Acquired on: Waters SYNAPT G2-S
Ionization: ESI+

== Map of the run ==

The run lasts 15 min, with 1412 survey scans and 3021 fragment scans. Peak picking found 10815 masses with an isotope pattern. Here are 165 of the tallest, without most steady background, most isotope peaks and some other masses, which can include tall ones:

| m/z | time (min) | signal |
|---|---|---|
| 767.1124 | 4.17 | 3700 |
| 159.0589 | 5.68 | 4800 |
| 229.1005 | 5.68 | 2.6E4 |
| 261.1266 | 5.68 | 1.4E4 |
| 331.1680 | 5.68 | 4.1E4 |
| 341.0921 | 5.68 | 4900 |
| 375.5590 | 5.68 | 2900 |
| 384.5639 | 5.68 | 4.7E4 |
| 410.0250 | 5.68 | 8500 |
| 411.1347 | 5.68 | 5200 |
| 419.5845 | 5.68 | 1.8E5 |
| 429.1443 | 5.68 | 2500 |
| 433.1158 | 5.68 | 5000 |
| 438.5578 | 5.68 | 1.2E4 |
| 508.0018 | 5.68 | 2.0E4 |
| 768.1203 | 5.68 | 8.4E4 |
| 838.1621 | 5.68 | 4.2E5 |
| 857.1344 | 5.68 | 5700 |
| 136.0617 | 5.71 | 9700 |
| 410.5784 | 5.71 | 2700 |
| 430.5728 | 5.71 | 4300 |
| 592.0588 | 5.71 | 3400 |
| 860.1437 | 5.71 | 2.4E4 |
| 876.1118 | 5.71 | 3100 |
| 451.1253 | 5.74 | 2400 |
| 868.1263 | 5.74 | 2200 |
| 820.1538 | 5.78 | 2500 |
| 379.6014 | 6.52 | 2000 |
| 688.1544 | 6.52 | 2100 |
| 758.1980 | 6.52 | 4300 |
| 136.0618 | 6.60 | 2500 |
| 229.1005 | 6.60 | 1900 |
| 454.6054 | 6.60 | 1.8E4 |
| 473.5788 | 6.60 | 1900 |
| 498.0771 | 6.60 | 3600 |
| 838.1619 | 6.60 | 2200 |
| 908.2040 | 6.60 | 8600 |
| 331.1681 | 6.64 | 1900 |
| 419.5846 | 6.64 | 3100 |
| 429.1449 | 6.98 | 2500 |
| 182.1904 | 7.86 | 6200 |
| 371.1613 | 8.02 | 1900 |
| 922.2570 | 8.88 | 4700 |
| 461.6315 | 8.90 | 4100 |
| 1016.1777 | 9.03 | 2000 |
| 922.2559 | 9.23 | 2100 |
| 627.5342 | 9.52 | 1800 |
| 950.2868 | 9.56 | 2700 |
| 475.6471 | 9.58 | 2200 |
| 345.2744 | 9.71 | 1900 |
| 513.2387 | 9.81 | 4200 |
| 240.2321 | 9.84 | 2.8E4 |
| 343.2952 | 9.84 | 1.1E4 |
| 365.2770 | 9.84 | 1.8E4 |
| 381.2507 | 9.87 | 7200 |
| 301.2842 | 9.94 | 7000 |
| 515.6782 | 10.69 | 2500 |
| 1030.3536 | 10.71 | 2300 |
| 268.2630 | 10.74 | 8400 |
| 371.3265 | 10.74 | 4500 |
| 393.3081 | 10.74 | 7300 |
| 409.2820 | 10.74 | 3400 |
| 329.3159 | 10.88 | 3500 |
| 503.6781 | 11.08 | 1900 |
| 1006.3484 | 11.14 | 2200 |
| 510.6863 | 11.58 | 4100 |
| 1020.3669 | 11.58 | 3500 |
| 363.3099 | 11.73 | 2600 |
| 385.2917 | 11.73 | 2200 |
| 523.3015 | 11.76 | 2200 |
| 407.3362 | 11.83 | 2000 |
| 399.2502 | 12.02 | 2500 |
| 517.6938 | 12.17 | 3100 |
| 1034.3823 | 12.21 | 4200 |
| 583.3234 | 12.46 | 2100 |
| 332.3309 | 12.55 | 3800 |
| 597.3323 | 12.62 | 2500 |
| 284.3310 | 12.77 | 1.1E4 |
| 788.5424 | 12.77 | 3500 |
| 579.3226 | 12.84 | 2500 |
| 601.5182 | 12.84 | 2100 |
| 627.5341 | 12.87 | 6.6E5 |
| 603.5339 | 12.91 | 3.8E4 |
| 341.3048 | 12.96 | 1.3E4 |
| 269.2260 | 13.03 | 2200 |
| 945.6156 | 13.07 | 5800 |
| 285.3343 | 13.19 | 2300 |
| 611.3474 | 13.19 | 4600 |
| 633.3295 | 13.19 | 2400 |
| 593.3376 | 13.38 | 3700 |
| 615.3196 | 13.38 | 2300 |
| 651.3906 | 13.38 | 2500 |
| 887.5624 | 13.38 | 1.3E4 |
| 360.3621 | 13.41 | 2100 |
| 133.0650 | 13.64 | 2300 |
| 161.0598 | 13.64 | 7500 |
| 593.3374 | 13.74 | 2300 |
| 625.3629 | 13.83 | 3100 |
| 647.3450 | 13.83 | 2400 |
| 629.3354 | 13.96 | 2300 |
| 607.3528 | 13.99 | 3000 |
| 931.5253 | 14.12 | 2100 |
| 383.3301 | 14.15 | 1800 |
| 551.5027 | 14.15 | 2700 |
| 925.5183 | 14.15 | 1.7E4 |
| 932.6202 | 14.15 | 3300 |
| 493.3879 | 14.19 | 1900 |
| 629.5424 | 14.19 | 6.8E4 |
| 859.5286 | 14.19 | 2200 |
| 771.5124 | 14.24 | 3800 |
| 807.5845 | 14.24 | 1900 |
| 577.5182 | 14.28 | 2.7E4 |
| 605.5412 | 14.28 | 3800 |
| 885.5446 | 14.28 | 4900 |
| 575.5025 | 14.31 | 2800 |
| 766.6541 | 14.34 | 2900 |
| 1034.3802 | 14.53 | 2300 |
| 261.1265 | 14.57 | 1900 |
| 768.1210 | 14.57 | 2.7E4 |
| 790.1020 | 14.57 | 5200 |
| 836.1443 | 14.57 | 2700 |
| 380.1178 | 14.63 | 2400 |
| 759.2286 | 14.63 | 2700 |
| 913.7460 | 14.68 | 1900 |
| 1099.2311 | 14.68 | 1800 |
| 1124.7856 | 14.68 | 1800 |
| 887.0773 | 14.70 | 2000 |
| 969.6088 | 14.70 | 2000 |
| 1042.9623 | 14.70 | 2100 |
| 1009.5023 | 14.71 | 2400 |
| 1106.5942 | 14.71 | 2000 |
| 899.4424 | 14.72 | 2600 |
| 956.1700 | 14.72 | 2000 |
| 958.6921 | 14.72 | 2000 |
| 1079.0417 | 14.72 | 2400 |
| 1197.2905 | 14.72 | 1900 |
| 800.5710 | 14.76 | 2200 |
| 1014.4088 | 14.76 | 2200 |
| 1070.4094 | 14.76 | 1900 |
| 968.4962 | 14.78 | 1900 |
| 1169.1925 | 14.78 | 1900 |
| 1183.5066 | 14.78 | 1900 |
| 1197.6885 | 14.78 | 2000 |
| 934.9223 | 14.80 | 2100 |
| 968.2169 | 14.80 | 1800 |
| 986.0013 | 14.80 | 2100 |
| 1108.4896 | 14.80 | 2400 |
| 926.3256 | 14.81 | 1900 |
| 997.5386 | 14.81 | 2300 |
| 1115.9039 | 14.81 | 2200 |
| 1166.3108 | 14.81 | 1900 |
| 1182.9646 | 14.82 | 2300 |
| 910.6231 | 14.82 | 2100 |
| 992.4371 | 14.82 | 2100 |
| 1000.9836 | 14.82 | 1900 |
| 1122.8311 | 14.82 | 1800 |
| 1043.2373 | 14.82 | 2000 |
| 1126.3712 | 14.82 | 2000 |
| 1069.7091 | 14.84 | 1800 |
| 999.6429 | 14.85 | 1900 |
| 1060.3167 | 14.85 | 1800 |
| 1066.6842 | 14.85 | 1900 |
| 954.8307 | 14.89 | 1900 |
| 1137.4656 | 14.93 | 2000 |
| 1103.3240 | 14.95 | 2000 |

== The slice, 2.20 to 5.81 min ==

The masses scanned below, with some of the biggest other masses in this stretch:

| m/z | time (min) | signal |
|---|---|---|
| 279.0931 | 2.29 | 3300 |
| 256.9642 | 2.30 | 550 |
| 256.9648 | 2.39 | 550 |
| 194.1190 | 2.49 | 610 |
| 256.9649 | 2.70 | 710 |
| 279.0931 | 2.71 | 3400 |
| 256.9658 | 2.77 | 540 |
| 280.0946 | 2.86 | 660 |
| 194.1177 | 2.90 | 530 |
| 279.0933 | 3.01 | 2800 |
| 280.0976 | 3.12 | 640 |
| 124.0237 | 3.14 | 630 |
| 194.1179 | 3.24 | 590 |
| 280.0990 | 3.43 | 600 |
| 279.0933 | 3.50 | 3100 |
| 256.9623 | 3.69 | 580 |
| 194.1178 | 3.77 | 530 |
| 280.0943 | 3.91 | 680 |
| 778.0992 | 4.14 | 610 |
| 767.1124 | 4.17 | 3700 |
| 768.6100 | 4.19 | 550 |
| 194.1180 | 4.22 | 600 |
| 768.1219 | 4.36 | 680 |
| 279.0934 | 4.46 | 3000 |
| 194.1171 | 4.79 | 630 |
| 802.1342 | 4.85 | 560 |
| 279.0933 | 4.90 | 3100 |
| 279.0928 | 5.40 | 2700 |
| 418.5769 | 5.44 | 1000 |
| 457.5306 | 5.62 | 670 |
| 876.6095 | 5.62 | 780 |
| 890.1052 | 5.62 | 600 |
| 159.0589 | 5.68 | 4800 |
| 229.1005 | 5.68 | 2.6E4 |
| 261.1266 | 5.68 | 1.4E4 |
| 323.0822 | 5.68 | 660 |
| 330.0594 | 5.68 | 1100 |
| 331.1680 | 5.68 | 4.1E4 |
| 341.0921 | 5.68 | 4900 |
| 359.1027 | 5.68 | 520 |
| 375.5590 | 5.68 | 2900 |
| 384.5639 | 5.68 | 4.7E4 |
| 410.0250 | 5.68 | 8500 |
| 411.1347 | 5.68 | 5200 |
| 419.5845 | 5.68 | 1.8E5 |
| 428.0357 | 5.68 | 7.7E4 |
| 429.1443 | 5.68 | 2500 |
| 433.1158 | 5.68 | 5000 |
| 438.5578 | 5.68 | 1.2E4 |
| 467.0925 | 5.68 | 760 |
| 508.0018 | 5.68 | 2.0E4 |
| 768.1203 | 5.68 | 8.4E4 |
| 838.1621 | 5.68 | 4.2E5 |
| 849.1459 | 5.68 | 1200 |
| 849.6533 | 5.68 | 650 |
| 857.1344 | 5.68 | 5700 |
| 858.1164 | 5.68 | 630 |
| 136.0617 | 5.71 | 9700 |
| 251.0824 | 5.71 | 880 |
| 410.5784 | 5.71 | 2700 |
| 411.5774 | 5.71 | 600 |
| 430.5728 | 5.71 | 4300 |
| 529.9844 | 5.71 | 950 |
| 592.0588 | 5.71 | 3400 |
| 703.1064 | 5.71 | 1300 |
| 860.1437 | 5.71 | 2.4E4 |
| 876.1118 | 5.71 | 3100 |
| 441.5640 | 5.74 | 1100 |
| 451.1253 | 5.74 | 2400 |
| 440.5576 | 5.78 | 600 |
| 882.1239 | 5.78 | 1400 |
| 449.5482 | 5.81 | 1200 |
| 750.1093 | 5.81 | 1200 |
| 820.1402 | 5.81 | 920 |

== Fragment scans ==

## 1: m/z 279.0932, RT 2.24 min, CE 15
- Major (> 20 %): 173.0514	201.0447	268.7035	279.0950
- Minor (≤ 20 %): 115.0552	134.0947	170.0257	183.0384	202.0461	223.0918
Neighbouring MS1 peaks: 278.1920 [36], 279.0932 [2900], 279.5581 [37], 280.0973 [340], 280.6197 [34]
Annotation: C18H15OP, seen as [M+H]+; assigned to Triphenylphosphine oxide, O=P(c1ccccc1)(c1ccccc1)c1ccccc1. (p = 0.94).
Assigned peaks: 279.0950 C18H16OP+ precursor; 201.0447 C12H10OP+ (C6H6 lost)
Possible structures for C18H15OP [M+H]+ (probability): Triphenylphosphine oxide, O=P(c1ccccc1)(c1ccccc1)c1ccccc1, p=0.94; other, p=0.06

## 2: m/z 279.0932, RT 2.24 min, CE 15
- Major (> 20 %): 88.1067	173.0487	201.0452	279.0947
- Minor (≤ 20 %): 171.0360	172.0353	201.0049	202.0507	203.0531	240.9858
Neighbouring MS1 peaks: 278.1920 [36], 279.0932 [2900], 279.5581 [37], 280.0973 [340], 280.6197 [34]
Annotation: C18H15OP, seen as [M+H]+; assigned to Triphenylphosphine oxide, O=P(c1ccccc1)(c1ccccc1)c1ccccc1. (p = 0.95).
Assigned peaks: 279.0947 C18H16OP+ precursor; 201.0452 C12H10OP+ (C6H6 lost)
Possible structures for C18H15OP [M+H]+ (probability): Triphenylphosphine oxide, O=P(c1ccccc1)(c1ccccc1)c1ccccc1, p=0.95; other, p=0.05

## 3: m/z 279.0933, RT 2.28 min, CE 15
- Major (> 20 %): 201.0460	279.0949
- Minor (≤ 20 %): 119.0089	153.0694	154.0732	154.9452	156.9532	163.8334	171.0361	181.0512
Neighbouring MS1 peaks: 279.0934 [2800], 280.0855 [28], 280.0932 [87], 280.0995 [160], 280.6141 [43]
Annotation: C18H15OP, seen as [M+H]+; assigned to Triphenylphosphine oxide, O=P(c1ccccc1)(c1ccccc1)c1ccccc1. (p = 0.95). Class: Benzene and substituted derivatives.
Assigned peaks: 279.0949 C18H16OP+ precursor; 201.0460 C12H10OP+ (C6H6 lost)
Possible structures for C18H15OP [M+H]+ (probability): Triphenylphosphine oxide, O=P(c1ccccc1)(c1ccccc1)c1ccccc1, p=0.95; other, p=0.05

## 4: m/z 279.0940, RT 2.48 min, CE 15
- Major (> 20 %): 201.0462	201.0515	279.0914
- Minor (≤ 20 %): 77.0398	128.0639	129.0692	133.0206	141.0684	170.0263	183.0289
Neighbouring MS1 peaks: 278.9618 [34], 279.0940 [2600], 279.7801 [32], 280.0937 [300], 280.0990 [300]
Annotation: C18H15OP, seen as [M+H]+; assigned to Triphenylphosphine oxide, O=P(c1ccccc1)(c1ccccc1)c1ccccc1. (p = 0.95). Class: Benzene and substituted derivatives.
Assigned peaks: 279.0914 C18H16OP+ precursor; 201.0462 C12H10OP+ (C6H6 lost)
Possible structures for C18H15OP [M+H]+ (probability): Triphenylphosphine oxide, O=P(c1ccccc1)(c1ccccc1)c1ccccc1, p=0.95; other, p=0.05

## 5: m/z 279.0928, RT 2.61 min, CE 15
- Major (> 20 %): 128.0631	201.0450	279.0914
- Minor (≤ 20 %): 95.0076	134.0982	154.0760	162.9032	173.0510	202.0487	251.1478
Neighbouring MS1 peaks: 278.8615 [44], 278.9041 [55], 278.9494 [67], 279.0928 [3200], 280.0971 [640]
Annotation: C18H15OP, seen as [M+H]+; assigned to Triphenylphosphine oxide, O=P(c1ccccc1)(c1ccccc1)c1ccccc1. (p = 0.95).
Assigned peaks: 279.0914 C18H16OP+ precursor; 201.0450 C12H10OP+ (C6H6 lost)
Possible structures for C18H15OP [M+H]+ (probability): Triphenylphosphine oxide, O=P(c1ccccc1)(c1ccccc1)c1ccccc1, p=0.95; other, p=0.05

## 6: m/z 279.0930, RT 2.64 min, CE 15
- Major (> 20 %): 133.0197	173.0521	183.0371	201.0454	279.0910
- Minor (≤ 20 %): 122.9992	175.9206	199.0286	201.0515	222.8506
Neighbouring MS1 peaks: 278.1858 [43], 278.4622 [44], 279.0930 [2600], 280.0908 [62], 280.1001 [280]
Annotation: C18H15OP, seen as [M+H]+; assigned to Triphenylphosphine oxide, O=P(c1ccccc1)(c1ccccc1)c1ccccc1. (p = 0.95).
Assigned peaks: 279.0910 C18H16OP+ precursor; 201.0454 C12H10OP+ (C6H6 lost); 199.0286 C12H8OP+ (C6H8 lost); 122.9992 C6H4OP+
Possible structures for C18H15OP [M+H]+ (probability): Triphenylphosphine oxide, O=P(c1ccccc1)(c1ccccc1)c1ccccc1, p=0.95; other, p=0.05

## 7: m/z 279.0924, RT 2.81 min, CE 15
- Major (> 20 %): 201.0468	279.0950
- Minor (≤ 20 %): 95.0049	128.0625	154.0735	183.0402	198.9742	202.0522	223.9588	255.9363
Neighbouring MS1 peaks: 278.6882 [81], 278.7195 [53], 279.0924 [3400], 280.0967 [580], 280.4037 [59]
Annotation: Ion C18H16OP+, likely [M+H]+ of C18H15OP; structure open. (p = 0.95).
Assigned peaks: 279.0950 C18H16OP+ precursor; 201.0468 C12H10OP+ (C6H6 lost)
Possible structures for C18H15OP [M+H]+ (probability): Triphenylphosphine oxide, O=P(c1ccccc1)(c1ccccc1)c1ccccc1, p=0.10; other, p=0.90

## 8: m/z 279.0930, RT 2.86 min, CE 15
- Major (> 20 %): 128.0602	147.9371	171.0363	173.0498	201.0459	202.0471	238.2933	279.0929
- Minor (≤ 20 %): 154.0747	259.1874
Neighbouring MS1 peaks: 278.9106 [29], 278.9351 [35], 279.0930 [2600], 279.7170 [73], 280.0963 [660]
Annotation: C18H15OP, seen as [M+H]+; assigned to Triphenylphosphine oxide, O=P(c1ccccc1)(c1ccccc1)c1ccccc1. (p = 0.95).
Assigned peaks: 279.0929 C18H16OP+ precursor; 201.0459 C12H10OP+ (C6H6 lost)
Possible structures for C18H15OP [M+H]+ (probability): Triphenylphosphine oxide, O=P(c1ccccc1)(c1ccccc1)c1ccccc1, p=0.95; other, p=0.05

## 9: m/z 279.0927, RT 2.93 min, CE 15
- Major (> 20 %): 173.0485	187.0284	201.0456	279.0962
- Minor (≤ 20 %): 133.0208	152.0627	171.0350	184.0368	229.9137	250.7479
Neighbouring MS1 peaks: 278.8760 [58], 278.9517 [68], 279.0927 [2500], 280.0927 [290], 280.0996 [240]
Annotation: C18H15OP, seen as [M+H]+; assigned to Triphenylphosphine oxide, O=P(c1ccccc1)(c1ccccc1)c1ccccc1. (p = 0.95).
Assigned peaks: 201.0456 C12H10OP+ (C6H6 lost); 187.0284 C11H8OP+ (C7H8 lost)
Possible structures for C18H15OP [M+H]+ (probability): Triphenylphosphine oxide, O=P(c1ccccc1)(c1ccccc1)c1ccccc1, p=0.95; other, p=0.05

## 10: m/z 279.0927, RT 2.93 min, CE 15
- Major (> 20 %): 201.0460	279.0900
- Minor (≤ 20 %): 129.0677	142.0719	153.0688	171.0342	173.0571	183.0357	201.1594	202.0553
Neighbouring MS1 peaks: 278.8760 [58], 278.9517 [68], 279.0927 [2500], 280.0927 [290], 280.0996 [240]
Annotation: C18H15OP, seen as [M+H]+; assigned to Triphenylphosphine oxide, O=P(c1ccccc1)(c1ccccc1)c1ccccc1. (p = 0.95).
Assigned peaks: 279.0900 C18H16OP+ precursor; 201.0460 C12H10OP+ (C6H6 lost)
Possible structures for C18H15OP [M+H]+ (probability): Triphenylphosphine oxide, O=P(c1ccccc1)(c1ccccc1)c1ccccc1, p=0.95; other, p=0.05

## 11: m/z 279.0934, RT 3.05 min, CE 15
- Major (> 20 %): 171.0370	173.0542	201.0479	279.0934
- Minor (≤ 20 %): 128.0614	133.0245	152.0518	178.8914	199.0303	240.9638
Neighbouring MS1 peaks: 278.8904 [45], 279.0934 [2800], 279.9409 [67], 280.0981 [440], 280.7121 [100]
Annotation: C18H15OP, seen as [M+H]+; assigned to Triphenylphosphine oxide, O=P(c1ccccc1)(c1ccccc1)c1ccccc1. (p = 0.95).
Assigned peaks: 279.0934 C18H16OP+ precursor; 201.0479 C12H10OP+ (C6H6 lost); 199.0303 C12H8OP+ (C6H8 lost)
Possible structures for C18H15OP [M+H]+ (probability): Triphenylphosphine oxide, O=P(c1ccccc1)(c1ccccc1)c1ccccc1, p=0.95; other, p=0.05

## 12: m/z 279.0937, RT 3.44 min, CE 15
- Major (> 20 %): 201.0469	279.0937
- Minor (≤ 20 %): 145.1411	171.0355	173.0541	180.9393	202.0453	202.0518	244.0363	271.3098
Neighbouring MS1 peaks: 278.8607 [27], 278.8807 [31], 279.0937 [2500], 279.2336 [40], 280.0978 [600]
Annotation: C18H15OP, seen as [M+H]+; assigned to Triphenylphosphine oxide, O=P(c1ccccc1)(c1ccccc1)c1ccccc1. (p = 0.95). Class: Benzene and substituted derivatives.
Assigned peaks: 279.0937 C18H16OP+ precursor; 201.0469 C12H10OP+ (C6H6 lost)
Possible structures for C18H15OP [M+H]+ (probability): Triphenylphosphine oxide, O=P(c1ccccc1)(c1ccccc1)c1ccccc1, p=0.95; other, p=0.05

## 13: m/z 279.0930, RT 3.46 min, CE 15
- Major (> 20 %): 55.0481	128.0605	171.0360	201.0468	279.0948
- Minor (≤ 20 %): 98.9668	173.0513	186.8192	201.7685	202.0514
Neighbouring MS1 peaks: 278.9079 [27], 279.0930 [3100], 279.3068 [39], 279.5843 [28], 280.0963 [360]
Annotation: C18H15OP, seen as [M+H]+; assigned to Triphenylphosphine oxide, O=P(c1ccccc1)(c1ccccc1)c1ccccc1. (p = 0.95).
Assigned peaks: 279.0948 C18H16OP+ precursor; 201.0468 C12H10OP+ (C6H6 lost)
Possible structures for C18H15OP [M+H]+ (probability): Triphenylphosphine oxide, O=P(c1ccccc1)(c1ccccc1)c1ccccc1, p=0.95; other, p=0.05

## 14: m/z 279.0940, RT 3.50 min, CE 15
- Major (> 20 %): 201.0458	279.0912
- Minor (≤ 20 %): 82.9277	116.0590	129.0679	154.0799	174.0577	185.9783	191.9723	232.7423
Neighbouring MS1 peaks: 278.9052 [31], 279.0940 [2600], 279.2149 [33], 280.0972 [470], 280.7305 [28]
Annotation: C18H15OP, seen as [M+H]+; assigned to Triphenylphosphine oxide, O=P(c1ccccc1)(c1ccccc1)c1ccccc1. (p = 0.90).
Assigned peaks: 279.0912 C18H16OP+ precursor; 201.0458 C12H10OP+ (C6H6 lost)
Possible structures for C18H15OP [M+H]+ (probability): Triphenylphosphine oxide, O=P(c1ccccc1)(c1ccccc1)c1ccccc1, p=0.90; other, p=0.10

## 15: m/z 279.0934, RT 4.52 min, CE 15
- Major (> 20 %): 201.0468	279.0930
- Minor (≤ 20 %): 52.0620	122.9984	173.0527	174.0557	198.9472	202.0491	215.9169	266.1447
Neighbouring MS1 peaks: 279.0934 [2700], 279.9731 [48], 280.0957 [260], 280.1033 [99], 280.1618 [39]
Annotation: C18H15OP, seen as [M+H]+; assigned to Triphenylphosphine oxide, O=P(c1ccccc1)(c1ccccc1)c1ccccc1. (p = 0.95).
Assigned peaks: 279.0930 C18H16OP+ precursor; 201.0468 C12H10OP+ (C6H6 lost); 122.9984 C6H4OP+
Possible structures for C18H15OP [M+H]+ (probability): Triphenylphosphine oxide, O=P(c1ccccc1)(c1ccccc1)c1ccccc1, p=0.95; other, p=0.05

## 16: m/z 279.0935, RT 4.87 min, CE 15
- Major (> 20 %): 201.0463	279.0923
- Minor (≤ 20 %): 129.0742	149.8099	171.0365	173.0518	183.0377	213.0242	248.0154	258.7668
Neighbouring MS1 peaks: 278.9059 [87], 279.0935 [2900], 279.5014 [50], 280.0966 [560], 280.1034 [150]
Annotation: C18H15OP, seen as [M+H]+; assigned to Triphenylphosphine oxide, O=P(c1ccccc1)(c1ccccc1)c1ccccc1. (p = 0.95).
Assigned peaks: 279.0923 C18H16OP+ precursor; 201.0463 C12H10OP+ (C6H6 lost)
Possible structures for C18H15OP [M+H]+ (probability): Triphenylphosphine oxide, O=P(c1ccccc1)(c1ccccc1)c1ccccc1, p=0.95; other, p=0.05

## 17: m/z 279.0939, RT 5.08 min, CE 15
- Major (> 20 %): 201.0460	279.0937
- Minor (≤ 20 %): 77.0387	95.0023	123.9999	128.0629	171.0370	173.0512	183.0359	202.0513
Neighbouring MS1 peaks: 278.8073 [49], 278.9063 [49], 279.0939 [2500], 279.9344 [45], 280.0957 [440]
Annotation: C18H15OP, seen as [M+H]+. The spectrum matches Triphenylphosphine oxide, O=P(c1ccccc1)(c1ccccc1)c1ccccc1 (MSI level 2). Regioisomers cannot be ruled out by MS2.
Assigned peaks: 279.0937 C18H16OP+ precursor; 201.0460 C12H10OP+ (C6H6 lost)

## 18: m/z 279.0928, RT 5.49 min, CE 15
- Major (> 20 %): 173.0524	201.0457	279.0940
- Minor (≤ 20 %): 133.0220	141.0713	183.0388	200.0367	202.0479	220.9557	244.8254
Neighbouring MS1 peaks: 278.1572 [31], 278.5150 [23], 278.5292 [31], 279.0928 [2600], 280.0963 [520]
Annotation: C18H15OP, seen as [M+H]+; assigned to Triphenylphosphine oxide, O=P(c1ccccc1)(c1ccccc1)c1ccccc1. (p = 0.95). Class: Benzene and substituted derivatives.
Assigned peaks: 279.0940 C18H16OP+ precursor; 201.0457 C12H10OP+ (C6H6 lost)
Possible structures for C18H15OP [M+H]+ (probability): Triphenylphosphine oxide, O=P(c1ccccc1)(c1ccccc1)c1ccccc1, p=0.95; other, p=0.05

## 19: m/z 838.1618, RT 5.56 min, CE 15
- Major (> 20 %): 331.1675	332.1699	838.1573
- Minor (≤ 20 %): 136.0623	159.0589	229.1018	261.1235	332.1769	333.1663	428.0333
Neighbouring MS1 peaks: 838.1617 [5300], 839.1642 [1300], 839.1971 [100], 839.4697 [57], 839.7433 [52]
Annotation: Level 3: related to the [M+H]+ ion of 2,3-butenoyl CoA, CC=CC(=O)SCCNC(=O)CCNC(=O)C(O)C(C)(C)COP(=O)(O)OP(=O)(O)OCC1OC(n2cnc3c(N)ncnc32)C(O)C1OP(=O)(O)O, with +H2 (+2.0157 Da). Formula C25H42N7O17P3S, [M+H]+. Probably two more hydrogens (a reduced form); the site is not known. The scaffold is a hypothesis.
Assigned peaks: 838.1573 C25H43N7O17P3S+ precursor; 159.0589 C6H11N2OS+

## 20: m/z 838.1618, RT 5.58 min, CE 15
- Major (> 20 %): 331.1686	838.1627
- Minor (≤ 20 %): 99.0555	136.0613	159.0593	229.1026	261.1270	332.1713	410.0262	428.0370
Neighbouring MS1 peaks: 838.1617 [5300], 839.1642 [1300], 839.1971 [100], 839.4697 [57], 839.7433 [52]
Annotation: Composition C25H43N7O17P3S+; not identified further. (p = 0.95) Class: Fatty Acyls.

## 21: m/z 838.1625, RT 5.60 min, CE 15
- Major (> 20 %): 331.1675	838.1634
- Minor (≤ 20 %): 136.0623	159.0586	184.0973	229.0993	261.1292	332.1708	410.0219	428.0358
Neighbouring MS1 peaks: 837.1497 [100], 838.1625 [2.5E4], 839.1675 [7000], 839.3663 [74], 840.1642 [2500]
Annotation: Composition C25H43N7O17P3S+; not identified further. (p = 0.95). Class: Fatty Acyls.
Assigned peaks: 838.1634 C25H43N7O17P3S+ precursor; 159.0586 C6H11N2OS+

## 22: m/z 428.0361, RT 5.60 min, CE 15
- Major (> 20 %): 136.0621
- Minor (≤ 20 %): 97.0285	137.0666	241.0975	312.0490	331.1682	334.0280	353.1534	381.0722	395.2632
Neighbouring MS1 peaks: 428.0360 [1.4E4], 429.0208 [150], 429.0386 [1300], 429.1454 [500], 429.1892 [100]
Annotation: Elutes with scan 19, which has this ion among its fragments, so it may be a piece formed before the scan. Without that clue: Composition C10H16N5O10P2+; not identified further. (p = 0.97).
Assigned peaks: 97.0285 C5H5O2+

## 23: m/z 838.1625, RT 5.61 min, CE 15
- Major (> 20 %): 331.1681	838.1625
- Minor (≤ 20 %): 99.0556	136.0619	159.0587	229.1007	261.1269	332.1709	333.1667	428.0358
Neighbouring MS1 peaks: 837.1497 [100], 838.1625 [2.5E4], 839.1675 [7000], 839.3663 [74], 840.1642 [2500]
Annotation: Composition C25H43N7O17P3S+; not identified further. (p = 0.95).
Assigned peaks: 838.1625 C25H43N7O17P3S+ precursor; 159.0587 C6H11N2OS+

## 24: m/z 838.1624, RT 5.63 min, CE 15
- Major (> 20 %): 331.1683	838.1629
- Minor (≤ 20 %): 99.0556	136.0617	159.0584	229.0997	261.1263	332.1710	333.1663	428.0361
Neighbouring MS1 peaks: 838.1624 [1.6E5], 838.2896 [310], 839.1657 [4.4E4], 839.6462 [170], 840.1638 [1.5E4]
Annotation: Composition C25H43N7O17P3S+; not identified further. (p = 0.95). Class: Fatty Acyls.
Assigned peaks: 838.1629 C25H43N7O17P3S+ precursor; 159.0584 C6H11N2OS+

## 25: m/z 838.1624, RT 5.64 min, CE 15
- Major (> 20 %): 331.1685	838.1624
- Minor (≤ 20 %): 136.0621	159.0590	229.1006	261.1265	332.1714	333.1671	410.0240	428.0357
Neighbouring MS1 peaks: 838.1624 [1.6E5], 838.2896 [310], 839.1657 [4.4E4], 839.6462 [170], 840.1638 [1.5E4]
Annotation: Composition C25H43N7O17P3S+; not identified further. (p = 0.95).
Assigned peaks: 838.1624 C25H43N7O17P3S+ precursor; 159.0590 C6H11N2OS+

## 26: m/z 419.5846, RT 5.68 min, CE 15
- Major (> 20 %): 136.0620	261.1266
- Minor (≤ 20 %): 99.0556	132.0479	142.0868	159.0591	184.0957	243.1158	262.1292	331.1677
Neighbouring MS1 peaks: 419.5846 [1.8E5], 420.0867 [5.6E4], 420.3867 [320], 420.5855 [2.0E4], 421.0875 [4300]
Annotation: Reads as multiply charged ion. This ion alone may not settle the call. (p = 0.90)

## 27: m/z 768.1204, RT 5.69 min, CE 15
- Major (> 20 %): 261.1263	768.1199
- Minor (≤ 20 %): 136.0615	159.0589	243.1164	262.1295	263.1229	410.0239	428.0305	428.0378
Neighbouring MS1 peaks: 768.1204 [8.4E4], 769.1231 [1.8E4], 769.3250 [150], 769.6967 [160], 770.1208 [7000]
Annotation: Ion C21H37N7O16P3S+, likely [M+H]+ of C21H36N7O16P3S; structure open. (p = 0.97). Class: Purine nucleotides.
Assigned peaks: 768.1199 C21H37N7O16P3S+ precursor; 159.0589 C6H11N2OS+

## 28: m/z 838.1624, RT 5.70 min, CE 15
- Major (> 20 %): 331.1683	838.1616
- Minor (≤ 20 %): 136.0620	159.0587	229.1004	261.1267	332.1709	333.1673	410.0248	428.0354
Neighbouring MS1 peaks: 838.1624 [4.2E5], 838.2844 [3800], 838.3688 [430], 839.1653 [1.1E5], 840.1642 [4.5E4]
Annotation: Composition C25H43N7O17P3S+; not identified further. (p = 0.95)

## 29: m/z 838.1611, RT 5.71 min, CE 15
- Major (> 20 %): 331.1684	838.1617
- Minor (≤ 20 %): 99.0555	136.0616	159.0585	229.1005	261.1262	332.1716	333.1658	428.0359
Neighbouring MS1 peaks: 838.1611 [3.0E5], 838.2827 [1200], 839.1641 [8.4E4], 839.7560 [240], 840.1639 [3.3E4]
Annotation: Composition C25H43N7O17P3S+; not identified further. (p = 0.95) Class: Fatty Acyls.

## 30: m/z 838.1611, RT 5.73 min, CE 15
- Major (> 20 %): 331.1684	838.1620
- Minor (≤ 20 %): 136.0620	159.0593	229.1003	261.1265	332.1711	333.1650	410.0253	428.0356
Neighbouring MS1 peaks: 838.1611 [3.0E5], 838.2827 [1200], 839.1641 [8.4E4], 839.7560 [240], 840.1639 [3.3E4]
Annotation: Composition C25H43N7O17P3S+; not identified further. (p = 0.95)

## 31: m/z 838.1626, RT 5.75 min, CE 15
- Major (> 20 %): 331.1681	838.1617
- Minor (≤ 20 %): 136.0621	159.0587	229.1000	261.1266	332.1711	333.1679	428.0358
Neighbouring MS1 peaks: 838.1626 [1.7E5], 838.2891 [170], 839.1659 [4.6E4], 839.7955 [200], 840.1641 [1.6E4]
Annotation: Composition C25H43N7O17P3S+; not identified further. (p = 0.95). Class: Fatty Acyls.
Assigned peaks: 838.1617 C25H43N7O17P3S+ precursor; 159.0587 C6H11N2OS+

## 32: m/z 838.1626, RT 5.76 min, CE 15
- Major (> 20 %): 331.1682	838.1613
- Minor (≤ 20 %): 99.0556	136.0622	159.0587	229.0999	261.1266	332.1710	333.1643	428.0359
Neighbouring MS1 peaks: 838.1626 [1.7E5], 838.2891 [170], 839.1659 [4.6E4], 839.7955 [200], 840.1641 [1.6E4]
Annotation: Composition C25H43N7O17P3S+; not identified further. (p = 0.95). Class: Fatty Acyls.
Assigned peaks: 838.1613 C25H43N7O17P3S+ precursor; 159.0587 C6H11N2OS+

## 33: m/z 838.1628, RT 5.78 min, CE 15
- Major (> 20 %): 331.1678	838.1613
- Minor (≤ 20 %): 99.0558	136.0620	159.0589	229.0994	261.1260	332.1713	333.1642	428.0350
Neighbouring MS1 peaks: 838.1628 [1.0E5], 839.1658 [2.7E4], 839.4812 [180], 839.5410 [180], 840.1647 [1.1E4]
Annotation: Composition C25H43N7O17P3S+; not identified further. (p = 0.95). Class: Fatty Acyls.
Assigned peaks: 838.1613 C25H43N7O17P3S+ precursor; 159.0589 C6H11N2OS+

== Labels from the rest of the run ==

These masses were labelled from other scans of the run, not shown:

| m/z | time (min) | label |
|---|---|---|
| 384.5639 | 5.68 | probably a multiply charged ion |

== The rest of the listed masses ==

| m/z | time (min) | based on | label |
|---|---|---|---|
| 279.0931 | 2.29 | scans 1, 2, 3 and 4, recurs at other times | Triphenylphosphine oxide, C18H15OP [M+H]+, usually a lab contaminant (perhaps background, or a peak's tail) |
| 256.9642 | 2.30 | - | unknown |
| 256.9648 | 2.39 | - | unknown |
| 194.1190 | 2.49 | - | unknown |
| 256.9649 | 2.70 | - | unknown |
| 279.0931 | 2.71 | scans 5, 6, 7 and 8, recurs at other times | Triphenylphosphine oxide, C18H15OP [M+H]+, usually a lab contaminant (perhaps background, or a peak's tail) |
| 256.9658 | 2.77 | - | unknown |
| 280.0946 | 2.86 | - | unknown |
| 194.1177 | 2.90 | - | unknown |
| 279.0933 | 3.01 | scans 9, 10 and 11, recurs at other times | Triphenylphosphine oxide, C18H15OP [M+H]+, usually a lab contaminant (perhaps background, or a peak's tail) |
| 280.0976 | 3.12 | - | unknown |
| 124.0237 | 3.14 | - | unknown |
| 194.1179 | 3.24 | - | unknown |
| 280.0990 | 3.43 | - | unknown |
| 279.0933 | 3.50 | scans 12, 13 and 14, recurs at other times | Triphenylphosphine oxide, C18H15OP [M+H]+, usually a lab contaminant (perhaps background, or a peak's tail) |
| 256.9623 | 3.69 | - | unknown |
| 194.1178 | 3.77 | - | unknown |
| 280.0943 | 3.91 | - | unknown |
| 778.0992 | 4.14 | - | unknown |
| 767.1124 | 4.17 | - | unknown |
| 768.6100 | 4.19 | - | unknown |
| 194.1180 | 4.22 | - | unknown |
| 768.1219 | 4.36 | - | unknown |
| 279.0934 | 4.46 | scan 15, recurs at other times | Triphenylphosphine oxide, C18H15OP [M+H]+, usually a lab contaminant (perhaps background, or a peak's tail) |
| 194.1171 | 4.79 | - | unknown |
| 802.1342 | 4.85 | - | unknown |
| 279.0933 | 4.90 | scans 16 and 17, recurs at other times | Triphenylphosphine oxide, C18H15OP [M+H]+, usually a lab contaminant (perhaps background, or a peak's tail) |
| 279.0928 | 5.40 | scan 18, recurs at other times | Triphenylphosphine oxide, C18H15OP [M+H]+, usually a lab contaminant (perhaps background, or a peak's tail) |
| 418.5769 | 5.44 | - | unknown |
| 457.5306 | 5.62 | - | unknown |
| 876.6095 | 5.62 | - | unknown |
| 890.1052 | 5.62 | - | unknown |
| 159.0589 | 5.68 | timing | probably an in-source fragment of the molecule that gives 838.1621 (C25H42N7O17P3S) |
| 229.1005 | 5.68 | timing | probably an in-source fragment of the molecule that gives 838.1621 (C25H42N7O17P3S) |
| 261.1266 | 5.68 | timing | probably an in-source fragment of the molecule that gives 768.1203 (C21H36N7O16P3S) |
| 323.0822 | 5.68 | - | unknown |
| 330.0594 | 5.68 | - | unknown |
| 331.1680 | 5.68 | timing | probably an in-source fragment of the molecule that gives 838.1621 (C25H42N7O17P3S) |
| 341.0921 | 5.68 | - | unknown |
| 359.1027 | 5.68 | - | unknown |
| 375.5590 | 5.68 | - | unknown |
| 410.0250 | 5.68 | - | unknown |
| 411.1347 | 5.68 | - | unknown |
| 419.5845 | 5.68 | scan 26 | probably a multiply charged ion |
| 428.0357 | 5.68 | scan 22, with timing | C10H16N5O10P2+, probably an in-source fragment of the molecule that gives 838.1621 (C25H42N7O17P3S) |
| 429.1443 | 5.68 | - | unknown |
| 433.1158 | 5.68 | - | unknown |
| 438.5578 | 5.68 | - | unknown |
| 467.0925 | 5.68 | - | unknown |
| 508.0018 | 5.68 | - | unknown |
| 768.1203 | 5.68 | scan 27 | probably C21H36N7O16P3S [M+H]+ |
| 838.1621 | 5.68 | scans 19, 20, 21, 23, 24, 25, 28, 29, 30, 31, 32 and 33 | probably C25H42N7O17P3S [M+H]+ |
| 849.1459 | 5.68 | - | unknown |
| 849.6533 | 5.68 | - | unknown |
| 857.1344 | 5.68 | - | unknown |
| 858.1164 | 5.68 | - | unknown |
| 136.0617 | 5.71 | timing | probably an in-source fragment of the molecule that gives 838.1621 (C25H42N7O17P3S) |
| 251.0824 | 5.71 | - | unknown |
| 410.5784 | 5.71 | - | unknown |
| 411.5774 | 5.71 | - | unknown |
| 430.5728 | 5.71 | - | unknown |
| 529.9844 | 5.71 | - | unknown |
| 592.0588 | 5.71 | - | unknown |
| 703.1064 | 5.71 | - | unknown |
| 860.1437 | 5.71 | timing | probably [M+Na]+ of the molecule that gives 838.1621 (C25H42N7O17P3S) |
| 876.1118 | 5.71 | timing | probably [M+K]+ of the molecule that gives 838.1621 (C25H42N7O17P3S) |
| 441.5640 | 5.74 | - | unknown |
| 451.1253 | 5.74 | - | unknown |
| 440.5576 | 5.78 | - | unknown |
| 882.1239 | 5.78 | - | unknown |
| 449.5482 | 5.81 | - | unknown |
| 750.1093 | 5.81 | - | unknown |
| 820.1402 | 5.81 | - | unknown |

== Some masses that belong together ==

- At 5.68 min, 8 masses probably come from one molecule, C25H42N7O17P3S: 838.1621 [M+H]+, 860.1437 [M+Na]+, 876.1118 [M+K]+, 136.0617 fragment, 159.0589 fragment, 229.1005 fragment, 331.1680 fragment and 428.0357 fragment.
- At 5.68 min, 2 masses probably come from one molecule, C21H36N7O16P3S: 768.1203 [M+H]+ and 261.1266 fragment.